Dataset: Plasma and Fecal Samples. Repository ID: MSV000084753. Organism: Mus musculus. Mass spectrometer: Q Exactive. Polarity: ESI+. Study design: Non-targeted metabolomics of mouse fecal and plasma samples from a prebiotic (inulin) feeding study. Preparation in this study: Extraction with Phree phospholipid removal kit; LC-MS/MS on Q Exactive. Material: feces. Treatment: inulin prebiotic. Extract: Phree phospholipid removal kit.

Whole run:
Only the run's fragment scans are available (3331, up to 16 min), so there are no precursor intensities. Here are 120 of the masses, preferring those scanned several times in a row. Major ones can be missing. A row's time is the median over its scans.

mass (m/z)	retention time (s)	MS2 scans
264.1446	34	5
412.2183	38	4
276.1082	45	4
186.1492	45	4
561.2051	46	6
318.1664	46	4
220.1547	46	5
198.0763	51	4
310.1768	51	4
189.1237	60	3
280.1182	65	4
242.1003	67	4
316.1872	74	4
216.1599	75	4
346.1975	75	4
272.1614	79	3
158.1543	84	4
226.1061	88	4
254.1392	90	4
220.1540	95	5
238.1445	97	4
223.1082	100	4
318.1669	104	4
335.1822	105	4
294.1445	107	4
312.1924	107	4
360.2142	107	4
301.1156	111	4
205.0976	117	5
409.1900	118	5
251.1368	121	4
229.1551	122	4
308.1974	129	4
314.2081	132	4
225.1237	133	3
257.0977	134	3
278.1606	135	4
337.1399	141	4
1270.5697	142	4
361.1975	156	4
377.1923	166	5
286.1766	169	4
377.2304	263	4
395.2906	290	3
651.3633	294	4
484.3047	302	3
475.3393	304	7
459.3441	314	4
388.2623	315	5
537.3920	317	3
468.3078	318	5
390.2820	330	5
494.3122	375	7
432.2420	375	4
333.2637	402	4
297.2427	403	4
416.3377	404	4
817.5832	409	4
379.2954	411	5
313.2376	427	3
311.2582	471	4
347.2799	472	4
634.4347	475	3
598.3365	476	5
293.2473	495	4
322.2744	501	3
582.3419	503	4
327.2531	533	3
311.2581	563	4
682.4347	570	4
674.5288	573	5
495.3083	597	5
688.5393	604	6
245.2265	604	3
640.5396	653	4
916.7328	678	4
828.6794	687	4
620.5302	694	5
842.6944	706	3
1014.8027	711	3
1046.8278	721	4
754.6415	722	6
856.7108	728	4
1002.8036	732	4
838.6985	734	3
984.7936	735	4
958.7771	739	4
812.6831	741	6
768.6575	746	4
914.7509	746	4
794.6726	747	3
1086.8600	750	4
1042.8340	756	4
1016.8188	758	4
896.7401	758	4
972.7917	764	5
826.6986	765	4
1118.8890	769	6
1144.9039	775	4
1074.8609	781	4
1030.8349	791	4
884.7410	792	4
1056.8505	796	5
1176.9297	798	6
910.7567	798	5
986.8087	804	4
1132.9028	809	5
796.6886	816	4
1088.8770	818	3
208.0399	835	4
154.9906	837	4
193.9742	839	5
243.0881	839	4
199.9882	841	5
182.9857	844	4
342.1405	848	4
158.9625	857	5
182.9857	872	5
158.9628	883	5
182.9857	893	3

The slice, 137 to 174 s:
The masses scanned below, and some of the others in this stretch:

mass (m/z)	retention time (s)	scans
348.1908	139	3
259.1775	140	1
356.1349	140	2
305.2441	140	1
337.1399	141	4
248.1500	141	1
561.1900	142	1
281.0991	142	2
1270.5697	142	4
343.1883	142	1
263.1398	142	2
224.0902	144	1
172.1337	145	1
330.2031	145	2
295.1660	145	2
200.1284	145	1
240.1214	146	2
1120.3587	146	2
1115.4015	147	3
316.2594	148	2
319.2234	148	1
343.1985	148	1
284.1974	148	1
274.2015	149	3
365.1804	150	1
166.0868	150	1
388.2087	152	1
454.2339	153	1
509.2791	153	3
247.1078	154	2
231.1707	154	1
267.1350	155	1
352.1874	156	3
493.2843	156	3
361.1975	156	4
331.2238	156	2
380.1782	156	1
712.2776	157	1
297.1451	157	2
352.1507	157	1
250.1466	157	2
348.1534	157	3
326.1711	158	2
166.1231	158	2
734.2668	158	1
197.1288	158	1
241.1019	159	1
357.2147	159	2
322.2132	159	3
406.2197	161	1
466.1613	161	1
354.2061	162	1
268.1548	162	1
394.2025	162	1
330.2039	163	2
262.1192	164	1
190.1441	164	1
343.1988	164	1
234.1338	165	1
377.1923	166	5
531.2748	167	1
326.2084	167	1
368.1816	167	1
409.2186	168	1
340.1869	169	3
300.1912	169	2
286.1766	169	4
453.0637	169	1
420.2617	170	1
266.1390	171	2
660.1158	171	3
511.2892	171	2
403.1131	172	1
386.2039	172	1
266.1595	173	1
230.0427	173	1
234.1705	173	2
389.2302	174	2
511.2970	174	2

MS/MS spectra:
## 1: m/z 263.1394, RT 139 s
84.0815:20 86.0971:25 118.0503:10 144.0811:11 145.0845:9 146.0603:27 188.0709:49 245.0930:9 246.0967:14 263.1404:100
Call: Tentative composition C14H19N2O3+. (p = 0.80).
Fragment ions: 263.1404: C14H19N2O3+ (precursor); 188.0709: C11H10NO2+ (loss of C3H9NO); 146.0603: C9H8NO+; 144.0811: C10H10N+; 118.0503: C4H8NO3+; 86.0971: C5H12N+; 84.0815: C5H10N+

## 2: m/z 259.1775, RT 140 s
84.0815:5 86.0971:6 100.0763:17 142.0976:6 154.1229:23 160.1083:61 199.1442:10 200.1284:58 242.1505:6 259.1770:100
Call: Likely formula C11H22N4O3 ([M+H]+, ion C11H23N4O3+). (p = 0.94). Likely class: Carboxylic acids and derivatives.
Fragment ions: 259.1770: C11H23N4O3+ (precursor); 242.1505: C11H20N3O3+ (loss of NH3); 200.1284: C10H18NO3+ (loss of CH5N3); 199.1442: C10H19N2O2+ (loss of CH4N2O); 160.1083: C6H14N3O2+ (loss of C5H9NO); 154.1229: C9H16NO+; 142.0976: C6H12N3O+; 100.0763: C5H10NO+; 86.0971: C5H12N+; 84.0815: C5H10N+
Ranked candidates for C11H22N4O3 [M+H]+: CC(C)C(NC(=O)CCCCNC(=N)N)C(=O)O (in silico), p=0.19; none of these, p=0.81

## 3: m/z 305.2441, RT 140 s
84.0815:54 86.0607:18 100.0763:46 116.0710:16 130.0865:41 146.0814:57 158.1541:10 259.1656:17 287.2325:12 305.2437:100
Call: The ion is C15H33N2O4+. (p = 0.92).
Fragment ions: 305.2437: C15H33N2O4+ (precursor); 287.2325: C15H31N2O3+ (loss of H2O); 158.1541: C9H20NO+; 146.0814: C6H12NO3+; 130.0865: C6H12NO2+; 116.0710: C5H10NO2+; 100.0763: C5H10NO+; 86.0607: C4H8NO+; 84.0815: C5H10N+
Ranked candidates for C15H32N2O4 [M+H]+: 2-amino-6-(1,4-dihydroxynonan-3-ylamino)hexanoic acid, CCCCCC(O)C(CCO)NCCCCC(N)C(=O)O, p=0.22; none of these, p=0.78

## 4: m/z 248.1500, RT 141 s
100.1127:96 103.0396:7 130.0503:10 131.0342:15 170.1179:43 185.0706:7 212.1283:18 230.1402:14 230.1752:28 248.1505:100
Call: Likely formula C11H21NO5 ([M+H]+, ion C11H22NO5+). (p = 0.77).
Fragment ions: 248.1505: C11H22NO5+ (precursor); 230.1402: C11H20NO4+ (loss of H2O); 212.1283: C11H18NO3+ (loss of 2 H2O); 170.1179: C9H16NO2+ (loss of C2H6O3); 131.0342: C5H7O4+; 130.0503: C5H8NO3+; 103.0396: C4H7O3+; 100.1127: C6H14N+
Ranked candidates for C11H21NO5 [M+H]+: O=C(O)CCC(NCCCCCCO)C(=O)O (in silico), p=0.12; CCCCCC(O)NC(CCC(=O)O)C(=O)O (in silico), p=0.04; none of these, p=0.84

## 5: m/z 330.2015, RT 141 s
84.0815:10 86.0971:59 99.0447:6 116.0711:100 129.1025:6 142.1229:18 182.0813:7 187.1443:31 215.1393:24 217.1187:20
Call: Tentatively Ile-Thr-Pro, CCC(C)C(N)C(=O)NC(C(=O)N1CCCC1C(=O)O)C(C)O or a related isomer (C15H27N3O5, [M+H]+). (p = 0.52). Likely class: Carboxylic acids and derivatives.
Fragment ions: 217.1187: C9H17N2O4+; 215.1393: C10H19N2O3+; 187.1443: C9H19N2O2+; 182.0813: C9H12NO3+; 142.1229: C8H16NO+; 129.1025: C6H13N2O+; 116.0711: C5H10NO2+; 99.0447: C5H7O2+; 86.0971: C5H12N+; 84.0815: C5H10N+
Ranked candidates for C15H27N3O5 [M+H]+: Ile-Thr-Pro, CCC(C)C(N)C(=O)NC(C(=O)N1CCCC1C(=O)O)C(C)O, p=0.25; Leu-Thr-Pro, CC(C)CC(N)C(=O)NC(C(=O)N1CCCC1C(=O)O)C(C)O, p=0.13; none of these, p=0.62

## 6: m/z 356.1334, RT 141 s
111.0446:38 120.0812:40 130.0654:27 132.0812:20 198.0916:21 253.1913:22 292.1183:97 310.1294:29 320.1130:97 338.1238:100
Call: Likely formula C16H21NO8 ([M+H]+, ion C16H22NO8+). (p = 0.99). Likely class: Carboxylic acids and derivatives.
Fragment ions: 338.1238: C16H20NO7+ (loss of H2O); 320.1130: C16H18NO6+ (loss of 2 H2O); 310.1294: C15H20NO6+ (loss of CH2O2); 292.1183: C15H18NO5+ (loss of CH2O2 + H2O); 198.0916: C13H12NO+; 132.0812: C9H10N+; 130.0654: C9H8N+; 120.0812: C8H10N+; 111.0446: C6H7O2+
Ranked candidates for C16H21NO8 [M+H]+: COC1C(C(=O)NC(Cc2ccccc2)C(=O)O)OC(O)C(O)C1O (in silico), p=0.10; COC1C(O)OC(C(=O)NC(Cc2ccccc2)C(=O)O)C(O)C1O (in silico), p=0.03; none of these, p=0.87

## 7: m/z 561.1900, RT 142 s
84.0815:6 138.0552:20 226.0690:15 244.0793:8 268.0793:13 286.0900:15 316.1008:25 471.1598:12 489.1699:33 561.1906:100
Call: Likely formula C21H34N2O14 ([M+Na]+, ion C21H34N2NaO14+). (p = 0.86).
Fragment ions: 561.1906: C21H34N2NaO14+ (precursor); 489.1699: C18H30N2NaO12+ (loss of C3H4O2); 316.1008: C11H19NNaO8+; 286.0900: C10H17NNaO7+; 268.0793: C10H15NNaO6+; 244.0793: C8H15NNaO6+; 226.0690: C8H13NNaO5+; 138.0552: C7H8NO2+; 84.0815: C5H10N+
Ranked candidates for C21H34N2O14 [M+Na]+: (DAG)(NAM)-None, CC(=O)NC1C(OC2C(CO)OC(O)C(NC(C)=O)C2OC(C)C(=O)O)OC(COC(C)=O)C(O)C1O, p=0.19; CC(=O)NC1C(OC2C(CO)OC(O)C(NC(C)=O)C2OC(C)C(=O)O)OC(CO)C(OC(C)=O)C1O (in silico), p=0.03; none of these, p=0.78

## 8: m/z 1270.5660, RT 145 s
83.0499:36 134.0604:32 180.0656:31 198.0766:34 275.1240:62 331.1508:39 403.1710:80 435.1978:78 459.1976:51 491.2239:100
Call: Fragments with one fitting formula: 83.0499 C5H7O+.

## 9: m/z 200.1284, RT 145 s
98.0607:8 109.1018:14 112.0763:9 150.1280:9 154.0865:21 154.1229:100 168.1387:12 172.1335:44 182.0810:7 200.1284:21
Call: The ion is C10H18NO3+. (p = 1.00).
Fragment ions: 200.1284: C10H18NO3+ (precursor); 172.1335: C9H18NO2+ (loss of CO); 154.1229: C9H16NO+ (loss of CH2O2); 154.0865: C8H12NO2+ (loss of C2H6O); 112.0763: C6H10NO+ (loss of C4H8O2); 109.1018: C8H13+ (loss of C2H5NO3); 98.0607: C5H8NO+

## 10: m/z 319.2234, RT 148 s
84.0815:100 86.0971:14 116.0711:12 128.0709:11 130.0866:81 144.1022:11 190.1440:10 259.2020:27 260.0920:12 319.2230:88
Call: Likely formula C15H30N2O5 ([M+H]+, ion C15H31N2O5+). (p = 0.95). Likely class: Carboxylic acids and derivatives.
Fragment ions: 319.2230: C15H31N2O5+ (precursor); 259.2020: C13H27N2O3+ (loss of C2H4O2); 190.1440: C9H20NO3+; 144.1022: C7H14NO2+; 130.0866: C6H12NO2+; 128.0709: C6H10NO2+; 116.0711: C5H10NO2+; 86.0971: C5H12N+; 84.0815: C5H10N+

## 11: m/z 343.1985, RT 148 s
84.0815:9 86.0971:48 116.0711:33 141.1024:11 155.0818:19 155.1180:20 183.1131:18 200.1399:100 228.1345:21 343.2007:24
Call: Likely formula C15H26N4O5 ([M+H]+, ion C15H27N4O5+). (p = 0.91).
Fragment ions: 343.2007: C15H27N4O5+ (precursor); 228.1345: C10H18N3O3+; 200.1399: C9H18N3O2+; 183.1131: C9H15N2O2+; 155.1180: C8H15N2O+; 155.0818: C7H11N2O2+; 141.1024: C7H13N2O+; 116.0711: C5H10NO2+; 86.0971: C5H12N+; 84.0815: C5H10N+

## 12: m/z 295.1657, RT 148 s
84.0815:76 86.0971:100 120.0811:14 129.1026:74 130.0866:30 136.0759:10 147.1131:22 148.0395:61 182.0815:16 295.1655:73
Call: Likely formula C15H22N2O4 ([M+H]+, ion C15H23N2O4+). (p = 0.93).
Fragment ions: 295.1655: C15H23N2O4+ (precursor); 182.0815: C9H12NO3+; 148.0395: C8H6NO2+; 147.1131: C6H15N2O2+; 136.0759: C8H10NO+; 130.0866: C6H12NO2+; 129.1026: C6H13N2O+; 120.0811: C8H10N+; 86.0971: C5H12N+; 84.0815: C5H10N+

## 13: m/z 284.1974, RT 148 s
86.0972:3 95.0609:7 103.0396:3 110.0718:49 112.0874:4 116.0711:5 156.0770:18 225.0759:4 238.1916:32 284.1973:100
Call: Level 3: related to the [M+H]+ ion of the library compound, CCCCCCCCC(=O)NC(Cc1c[nH]cn1)C(=O)O, with -C (-12.0000 Da). Likely C14H25N3O3, observed as [M+H]+. Treat the relationship as a lead only.
Fragment ions: 284.1973: C14H26N3O3+ (precursor); 238.1916: C13H24N3O+ (loss of CH2O2); 156.0770: C6H10N3O2+; 116.0711: C5H10NO2+; 112.0874: C5H10N3+; 110.0718: C5H8N3+; 95.0609: C5H7N2+; 86.0972: C5H12N+

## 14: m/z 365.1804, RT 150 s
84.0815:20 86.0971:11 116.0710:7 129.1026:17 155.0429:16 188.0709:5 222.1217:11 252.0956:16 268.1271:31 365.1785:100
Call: Appears at about the same time as scan 11, and the two masses fit one molecule, C15H26N4O5, as [M+H]+ there and [M+Na]+ here. So this ion is probably C15H26N4NaO5+.
Fragment ions: 365.1785: C15H26N4NaO5+ (precursor); 268.1271: C10H19N3NaO4+ (loss of C5H7NO); 252.0956: C9H15N3NaO4+; 222.1217: C9H17N3NaO2+; 188.0709: C11H10NO2+; 155.0429: C4H8N2NaO3+; 129.1026: C6H13N2O+; 116.0710: C5H10NO2+; 86.0971: C5H12N+; 84.0815: C5H10N+

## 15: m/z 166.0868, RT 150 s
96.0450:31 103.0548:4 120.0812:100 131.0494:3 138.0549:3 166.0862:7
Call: Phenylalanine, C9H11NO2, [M+H]+, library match (level 2). SMILES NC(Cc1ccccc1)C(=O)O.
Fragment ions: 166.0862: C9H12NO2+ (precursor); 131.0494: C9H7O+ (loss of H2O + NH3); 120.0812: C8H10N+ (loss of CH2O2); 103.0548: C8H7+ (loss of CH5NO2)

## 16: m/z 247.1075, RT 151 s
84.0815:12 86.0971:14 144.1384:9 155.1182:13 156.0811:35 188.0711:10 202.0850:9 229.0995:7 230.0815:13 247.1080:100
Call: Likely formula C13H14N2O3 ([M+H]+, ion C13H15N2O3+). (p = 0.92).
Fragment ions: 247.1080: C13H15N2O3+ (precursor); 230.0815: C13H12NO3+ (loss of NH3); 188.0711: C11H10NO2+ (loss of C2H5NO); 156.0811: C11H10N+ (loss of C2H5NO3); 84.0815: C5H10N+

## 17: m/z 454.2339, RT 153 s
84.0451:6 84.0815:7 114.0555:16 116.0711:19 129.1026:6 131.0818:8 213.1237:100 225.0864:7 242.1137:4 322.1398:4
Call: Tentative formulas, best first: C25H32N3O5+, score 0.84. If right, neutral C25H31N3O5, [M+H]+. Under C25H32N3O5+: fragments: 322.1398 C15H20N3O5+, 242.1137 C10H16N3O4+, 225.0864 C10H13N2O4+, 213.1237 C10H17N2O3+, 131.0818 C5H11N2O2+, 129.1026 C6H13N2O+, 116.0711 C5H10NO2+, 114.0555 C5H8NO2+, 84.0815 C5H10N+, 84.0451 C4H6NO+.

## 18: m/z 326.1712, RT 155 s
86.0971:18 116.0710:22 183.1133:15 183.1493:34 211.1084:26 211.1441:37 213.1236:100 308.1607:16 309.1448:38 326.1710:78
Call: Tentatively O=C(O)C1CCCN1C(=O)C1CCCN1C(=O)C1CC(O)CN1 or a related isomer (C15H23N3O5, [M+H]+). (p = 0.56).
Fragment ions: 326.1710: C15H24N3O5+ (precursor); 309.1448: C15H21N2O5+ (loss of NH3); 308.1607: C15H22N3O4+ (loss of H2O); 213.1236: C10H17N2O3+; 211.1441: C11H19N2O2+; 211.1084: C10H15N2O3+; 183.1493: C10H19N2O+; 183.1133: C9H15N2O2+; 116.0710: C5H10NO2+; 86.0971: C5H12N+

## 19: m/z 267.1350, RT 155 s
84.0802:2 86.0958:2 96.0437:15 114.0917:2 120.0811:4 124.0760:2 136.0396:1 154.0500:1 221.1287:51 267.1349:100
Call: Likely formula C13H18N2O4 ([M+H]+, ion C13H19N2O4+). (p = 0.75). Likely class: Carboxylic acids and derivatives.
Fragment ions: 267.1349: C13H19N2O4+ (precursor); 221.1287: C12H17N2O2+ (loss of CH2O2); 120.0811: C8H10N+; 96.0437: C5H6NO+; 84.0802: C5H10N+
Ranked candidates for C13H18N2O4 [M+H]+: 4-methyl-2-[(2-pyridin-3-yloxyacetyl)amino]pentanoic acid, CC(C)CC(NC(=O)COc1cccnc1)C(=O)O, p=0.24; none of these, p=0.76

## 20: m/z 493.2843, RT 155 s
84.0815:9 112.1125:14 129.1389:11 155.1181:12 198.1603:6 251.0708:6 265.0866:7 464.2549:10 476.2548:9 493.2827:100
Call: Tentatively O=C1C2c3cc(ccc3OC2c2ccc(O)cc2)C2CC(O)=NCCCN1CCCCNCCCN2 or a related isomer (C28H36N4O4, [M+H]+). A better scan would help confirm this. (p = 0.51).
Fragment ions: 493.2827: C28H37N4O4+ (precursor); 476.2548: C28H34N3O4+ (loss of NH3); 464.2549: C27H34N3O4+ (loss of CH3N); 265.0866: C17H13O3+; 251.0708: C16H11O3+; 198.1603: C10H20N3O+; 155.1181: C8H15N2O+; 129.1389: C7H17N2+; 112.1125: C7H14N+; 84.0815: C5H10N+
Ranked candidates for C28H36N4O4 [M+H]+: O=C1C2c3cc(ccc3OC2c2ccc(O)cc2)C2CC(O)=NCCCN1CCCCNCCCN2, p=0.34; O=C1CC2NCCCNCCCCN(CCCN1)C(=O)C1c3c(cccc32)OC1c1ccc(O)cc1, p=0.10; O=C1CC2NCCCNCCCCN(CCCN1)C(=O)C=Cc1ccc(O)c(c1)Oc1ccc2cc1, p=0.05; none of these, p=0.51

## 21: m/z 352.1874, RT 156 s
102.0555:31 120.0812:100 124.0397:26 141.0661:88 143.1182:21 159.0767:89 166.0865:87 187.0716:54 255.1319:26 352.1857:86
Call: Tentative composition C17H26N3O5+. A better scan would help confirm this. (p = 0.73).
Fragment ions: 352.1857: C17H26N3O5+ (precursor); 187.0716: C7H11N2O4+; 166.0865: C9H12NO2+; 159.0767: C6H11N2O3+; 143.1182: C7H15N2O+; 141.0661: C6H9N2O2+; 124.0397: C6H6NO2+; 120.0812: C8H10N+; 102.0555: C4H8NO2+
Ranked candidates for C17H25N3O5 [M+H]+: Gly-Leu-Tyr, CC(C)CC(NC(=O)CN)C(=O)NC(Cc1ccc(O)cc1)C(=O)O, p=0.20; Gly-Ile-Tyr, CCC(C)C(NC(=O)CN)C(=O)NC(Cc1ccc(O)cc1)C(=O)O, p=0.06; Ala-Val-Tyr, CC(N)C(=O)NC(C(=O)NC(Cc1ccc(O)cc1)C(=O)O)C(C)C, p=0.04; Ile-Gly-Tyr, CCC(C)C(N)C(=O)NCC(=O)NC(Cc1ccc(O)cc1)C(=O)O, p=0.03; Leu-Gly-Tyr, CC(C)CC(N)C(=O)NCC(=O)NC(Cc1ccc(O)cc1)C(=O)O, p=0.03; none of these, p=0.64

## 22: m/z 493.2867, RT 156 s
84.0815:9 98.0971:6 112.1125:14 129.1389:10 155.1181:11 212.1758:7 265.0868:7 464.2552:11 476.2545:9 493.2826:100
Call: Fragments with one fitting formula: 129.1389 C7H17N2+, 112.1125 C7H14N+, 98.0971 C6H12N+, 84.0815 C5H10N+.

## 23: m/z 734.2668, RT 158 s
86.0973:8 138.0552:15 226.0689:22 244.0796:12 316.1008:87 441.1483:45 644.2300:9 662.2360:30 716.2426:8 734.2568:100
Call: Fragments with one fitting formula: 86.0973 C5H12N+.

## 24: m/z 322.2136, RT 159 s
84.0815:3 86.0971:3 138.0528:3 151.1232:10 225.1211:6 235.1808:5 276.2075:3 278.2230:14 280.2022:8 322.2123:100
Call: Tentative composition C17H28N3O3+. A better scan would help confirm this. (p = 0.74).
Fragment ions: 322.2123: C17H28N3O3+ (precursor); 280.2022: C15H26N3O2+ (loss of C2H2O); 278.2230: C16H28N3O+ (loss of CO2); 276.2075: C16H26N3O+ (loss of CH2O2); 235.1808: C14H23N2O+ (loss of C3H5NO2); 151.1232: C9H15N2+; 86.0971: C5H12N+; 84.0815: C5H10N+
Ranked candidates for C17H27N3O3 [M+H]+: CC(=O)NC(CCCCNCCCCc1cccnc1)C(=O)O (in silico), p=0.10; none of these, p=0.90

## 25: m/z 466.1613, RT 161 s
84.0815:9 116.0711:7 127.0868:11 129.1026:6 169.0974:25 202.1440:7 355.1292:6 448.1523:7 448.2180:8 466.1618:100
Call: Precursor loses H2O to 448.1523. Tentative formulas, best first: C24H24N3O7+, score 0.62. If right, neutral C24H23N3O7, [M+H]+. Under C24H24N3O7+: peaks explained: 448.1523 C24H22N3O6+, 355.1292 C19H19N2O5+, 169.0974 C8H13N2O2+, 129.1026 C6H13N2O+, 127.0868 C6H11N2O+, 116.0711 C5H10NO2+, 84.0815 C5H10N+.

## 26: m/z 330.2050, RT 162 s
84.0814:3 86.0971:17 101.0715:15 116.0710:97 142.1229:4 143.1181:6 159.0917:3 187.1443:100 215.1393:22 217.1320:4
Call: Likely formula C15H27N3O5 ([M+H]+, ion C15H28N3O5+). (p = 0.98). Likely class: Carboxylic acids and derivatives.
Fragment ions: 215.1393: C10H19N2O3+; 187.1443: C9H19N2O2+; 143.1181: C7H15N2O+; 116.0710: C5H10NO2+; 101.0715: C4H9N2O+; 86.0971: C5H12N+
Ranked candidates for C15H27N3O5 [M+H]+: Thr-Ile-Pro, CCC(C)C(NC(=O)C(N)C(C)O)C(=O)N1CCCC1C(=O)O, p=0.17; Thr-Leu-Pro, CC(C)CC(NC(=O)C(N)C(C)O)C(=O)N1CCCC1C(=O)O, p=0.09; none of these, p=0.74

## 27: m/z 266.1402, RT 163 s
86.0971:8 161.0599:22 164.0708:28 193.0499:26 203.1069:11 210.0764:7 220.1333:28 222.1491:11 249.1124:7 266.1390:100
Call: Tentative composition C14H20NO4+. (p = 0.79).
Fragment ions: 266.1390: C14H20NO4+ (precursor); 249.1124: C14H17O4+ (loss of NH3); 222.1491: C13H20NO2+ (loss of CO2); 220.1333: C13H18NO2+ (loss of CH2O2); 210.0764: C10H12NO4+ (loss of C4H8); 203.1069: C13H15O2+ (loss of CH5NO2); 193.0499: C10H9O4+ (loss of C4H11N); 164.0708: C9H10NO2+; 161.0599: C10H9O2+; 86.0971: C5H12N+

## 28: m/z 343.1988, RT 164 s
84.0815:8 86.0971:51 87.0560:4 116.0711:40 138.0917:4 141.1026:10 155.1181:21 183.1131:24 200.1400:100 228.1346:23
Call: Likely formula C15H26N4O5 ([M+H]+, ion C15H27N4O5+). (p = 0.92).
Fragment ions: 228.1346: C10H18N3O3+; 200.1400: C9H18N3O2+; 183.1131: C9H15N2O2+; 155.1181: C8H15N2O+; 141.1026: C7H13N2O+; 138.0917: C8H12NO+; 116.0711: C5H10NO2+; 86.0971: C5H12N+; 84.0815: C5H10N+

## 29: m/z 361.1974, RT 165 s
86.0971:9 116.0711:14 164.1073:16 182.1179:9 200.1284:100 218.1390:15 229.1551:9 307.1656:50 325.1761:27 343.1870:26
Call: Likely formula C16H28N2O7 ([M+H]+, ion C16H29N2O7+). (p = 0.79).
Fragment ions: 343.1870: C16H27N2O6+ (loss of H2O); 325.1761: C16H25N2O5+ (loss of 2 H2O); 307.1656: C16H23N2O4+ (loss of 3 H2O); 229.1551: C11H21N2O3+; 218.1390: C10H20NO4+; 200.1284: C10H18NO3+; 182.1179: C10H16NO2+; 164.1073: C10H14NO+; 116.0711: C5H10NO2+; 86.0971: C5H12N+

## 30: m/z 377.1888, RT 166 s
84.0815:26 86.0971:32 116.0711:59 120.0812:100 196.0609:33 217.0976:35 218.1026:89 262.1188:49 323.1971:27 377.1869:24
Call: Fragments with one fitting formula: 120.0812 C8H10N+, 116.0711 C5H10NO2+, 86.0971 C5H12N+, 84.0815 C5H10N+.

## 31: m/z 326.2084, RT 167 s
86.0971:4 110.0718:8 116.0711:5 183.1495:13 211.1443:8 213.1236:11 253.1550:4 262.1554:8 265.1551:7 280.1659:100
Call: Likely formula C16H27N3O4 ([M+H]+, ion C16H28N3O4+). (p = 0.99).
Fragment ions: 280.1659: C14H22N3O3+ (loss of C2H6O); 265.1551: C14H21N2O3+ (loss of C2H7NO); 262.1554: C14H20N3O2+; 253.1550: C13H21N2O3+ (loss of C3H7NO); 213.1236: C10H17N2O3+; 211.1443: C11H19N2O2+; 183.1495: C10H19N2O+; 116.0711: C5H10NO2+; 110.0718: C5H8N3+; 86.0971: C5H12N+
Ranked candidates for C16H27N3O4 [M+H]+: Ile-Pro-Pro, CCC(C)C(N)C(=O)N1CCCC1C(=O)N1CCCC1C(=O)O, p=0.08; Leu-Pro-Pro, CC(C)CC(N)C(=O)N1CCCC1C(=O)N1CCCC1C(=O)O, p=0.07; none of these, p=0.85

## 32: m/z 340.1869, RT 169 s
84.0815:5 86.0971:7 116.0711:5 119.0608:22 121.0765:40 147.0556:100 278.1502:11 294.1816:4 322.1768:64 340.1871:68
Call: Likely formula C16H25N3O5 ([M+H]+, ion C16H26N3O5+). (p = 0.87). Likely class: Carboxylic acids and derivatives.
Fragment ions: 340.1871: C16H26N3O5+ (precursor); 322.1768: C16H24N3O4+ (loss of H2O); 294.1816: C15H24N3O3+ (loss of CH2O2); 278.1502: C14H20N3O3+ (loss of C2H6O2); 147.0556: C8H7N2O+; 121.0765: C7H9N2+; 119.0608: C7H7N2+; 116.0711: C5H10NO2+; 86.0971: C5H12N+; 84.0815: C5H10N+

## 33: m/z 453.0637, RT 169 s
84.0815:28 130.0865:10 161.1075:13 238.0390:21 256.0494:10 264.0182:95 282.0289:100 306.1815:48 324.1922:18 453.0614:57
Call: Fragments with one fitting formula: 161.1075 C10H13N2+, 84.0815 C5H10N+.

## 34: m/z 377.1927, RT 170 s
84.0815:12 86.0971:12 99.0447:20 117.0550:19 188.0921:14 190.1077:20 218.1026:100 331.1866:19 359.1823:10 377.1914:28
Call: Likely formula C16H28N2O8 ([M+H]+, ion C16H29N2O8+). (p = 0.97). Likely class: Carboxylic acids and derivatives.
Fragment ions: 377.1914: C16H29N2O8+ (precursor); 359.1823: C16H27N2O7+ (loss of H2O); 331.1866: C15H27N2O6+ (loss of CH2O2); 218.1026: C9H16NO5+; 190.1077: C8H16NO4+; 188.0921: C8H14NO4+; 117.0550: C5H9O3+; 99.0447: C5H7O2+; 86.0971: C5H12N+; 84.0815: C5H10N+

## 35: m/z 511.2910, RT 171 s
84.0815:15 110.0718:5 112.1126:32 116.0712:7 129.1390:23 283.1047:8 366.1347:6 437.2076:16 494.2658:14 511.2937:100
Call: Precursor loses NH3 to 494.2658. Fragments with one fitting formula: 129.1390 C7H17N2+, 116.0712 C5H10NO2+, 112.1126 C7H14N+, 84.0815 C5H10N+. Tentative formulas, best first: C28H39N4O5+, score 0.33.

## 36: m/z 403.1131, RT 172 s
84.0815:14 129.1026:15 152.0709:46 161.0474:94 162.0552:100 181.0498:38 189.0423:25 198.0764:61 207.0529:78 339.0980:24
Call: Precursor loses CH2O2 + H2O to 339.0980. Tentative formulas, best first: C19H19N2O8+, score 0.87; C13H20N6O7P+, score 0.10. If right, neutral C19H18N2O8, [M+H]+. Under C19H19N2O8+: peaks explained: 339.0980 C18H15N2O5+, 198.0764 C9H12NO4+, 181.0498 C9H9O4+, 162.0552 C9H8NO2+, 152.0709 C8H10NO2+, 84.0815 C5H10N+.

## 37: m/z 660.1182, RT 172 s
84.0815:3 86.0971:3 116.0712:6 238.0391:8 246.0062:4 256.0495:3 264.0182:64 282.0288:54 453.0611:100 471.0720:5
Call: Fragments with one fitting formula: 116.0712 C5H10NO2+. Tentative formulas, best first: C25H30N3O14S2+, score 0.26.

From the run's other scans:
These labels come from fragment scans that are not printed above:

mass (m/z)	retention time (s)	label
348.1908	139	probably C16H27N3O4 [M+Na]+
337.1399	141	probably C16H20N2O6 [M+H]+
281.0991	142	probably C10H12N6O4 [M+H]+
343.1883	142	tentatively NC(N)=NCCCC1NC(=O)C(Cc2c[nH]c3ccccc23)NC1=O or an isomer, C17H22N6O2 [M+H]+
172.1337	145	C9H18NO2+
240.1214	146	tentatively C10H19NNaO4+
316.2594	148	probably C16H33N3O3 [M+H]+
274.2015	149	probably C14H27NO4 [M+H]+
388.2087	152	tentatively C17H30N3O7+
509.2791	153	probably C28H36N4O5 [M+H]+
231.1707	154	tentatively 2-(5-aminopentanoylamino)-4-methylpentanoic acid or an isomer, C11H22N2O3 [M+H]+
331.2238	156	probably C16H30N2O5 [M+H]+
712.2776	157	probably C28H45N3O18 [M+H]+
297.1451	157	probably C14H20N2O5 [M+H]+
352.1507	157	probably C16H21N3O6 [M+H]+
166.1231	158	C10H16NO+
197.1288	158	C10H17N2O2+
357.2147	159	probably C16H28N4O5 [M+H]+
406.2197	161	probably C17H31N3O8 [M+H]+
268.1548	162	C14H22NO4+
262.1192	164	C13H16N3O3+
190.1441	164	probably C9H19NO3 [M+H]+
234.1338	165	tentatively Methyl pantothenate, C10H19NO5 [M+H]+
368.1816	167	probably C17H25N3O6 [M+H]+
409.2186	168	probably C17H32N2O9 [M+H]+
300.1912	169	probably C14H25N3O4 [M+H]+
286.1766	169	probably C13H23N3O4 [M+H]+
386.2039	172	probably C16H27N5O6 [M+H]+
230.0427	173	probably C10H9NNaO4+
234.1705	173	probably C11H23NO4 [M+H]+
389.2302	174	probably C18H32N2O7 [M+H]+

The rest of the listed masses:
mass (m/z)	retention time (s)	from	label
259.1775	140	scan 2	probably C11H22N4O3 [M+H]+
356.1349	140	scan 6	probably C16H21NO8 [M+H]+
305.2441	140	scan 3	C15H33N2O4+
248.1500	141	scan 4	probably C11H21NO5 [M+H]+
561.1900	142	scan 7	probably C21H34N2O14 [M+Na]+
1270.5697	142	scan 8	not assigned
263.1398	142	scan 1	tentatively C14H19N2O3+
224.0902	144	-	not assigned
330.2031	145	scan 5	tentatively Ile-Thr-Pro or an isomer, C15H27N3O5 [M+H]+
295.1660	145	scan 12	probably C15H22N2O4 [M+H]+
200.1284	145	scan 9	C10H18NO3+
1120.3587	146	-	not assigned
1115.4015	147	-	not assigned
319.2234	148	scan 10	probably C15H30N2O5 [M+H]+
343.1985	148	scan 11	probably C15H26N4O5 [M+H]+
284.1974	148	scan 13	probably C14H25N3O3 [M+H]+
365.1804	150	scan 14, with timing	probably [M+Na]+ of the molecule that gives 343.1985 (C15H26N4O5)
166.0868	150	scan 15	putatively Phenylalanine, C9H11NO2 [M+H]+
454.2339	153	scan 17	not assigned
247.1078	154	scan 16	probably C13H14N2O3 [M+H]+
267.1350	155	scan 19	probably C13H18N2O4 [M+H]+
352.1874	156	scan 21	tentatively C17H26N3O5+
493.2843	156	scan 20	tentatively O=C1C2c3cc(ccc3OC2c2ccc(O)cc2)C2CC(O)=NCCCN1CCCCNCCCN2 or an isomer, C28H36N4O4 [M+H]+
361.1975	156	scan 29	probably C16H28N2O7 [M+H]+
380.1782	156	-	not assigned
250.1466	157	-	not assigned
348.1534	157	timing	probably [M+Na]+ of the molecule that gives 326.1711 (tentatively O=C(O)C1CCCN1C(=O)C1CCCN1C(=O)C1CC(O)CN1 or an isomer)
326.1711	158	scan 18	tentatively O=C(O)C1CCCN1C(=O)C1CCCN1C(=O)C1CC(O)CN1 or an isomer, C15H23N3O5 [M+H]+
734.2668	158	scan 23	not assigned
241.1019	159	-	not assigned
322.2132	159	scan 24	tentatively C17H28N3O3+
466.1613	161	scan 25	not assigned
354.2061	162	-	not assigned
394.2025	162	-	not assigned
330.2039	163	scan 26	probably C15H27N3O5 [M+H]+
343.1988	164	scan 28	probably C15H26N4O5 [M+H]+
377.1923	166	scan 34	probably C16H28N2O8 [M+H]+
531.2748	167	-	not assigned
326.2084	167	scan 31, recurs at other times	probably C16H27N3O4 [M+H]+ (perhaps background, or a peak's tail)
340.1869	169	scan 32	probably C16H25N3O5 [M+H]+
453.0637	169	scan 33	not assigned
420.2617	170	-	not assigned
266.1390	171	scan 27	tentatively C14H20NO4+
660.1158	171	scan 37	not assigned
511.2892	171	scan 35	not assigned
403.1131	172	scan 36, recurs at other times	not assigned (perhaps background, or a peak's tail)
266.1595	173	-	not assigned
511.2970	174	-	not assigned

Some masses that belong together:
- At 148 s, 2 masses probably come from one molecule, C15H26N4O5: 343.1985 [M+H]+ and 365.1804 [M+Na]+.
- At 158 s, 2 masses probably come from one molecule, tentatively O=C(O)C1CCCN1C(=O)C1CCCN1C(=O)C1CC(O)CN1 or an isomer (C15H23N3O5): 326.1711 [M+H]+ and 348.1534 [M+Na]+.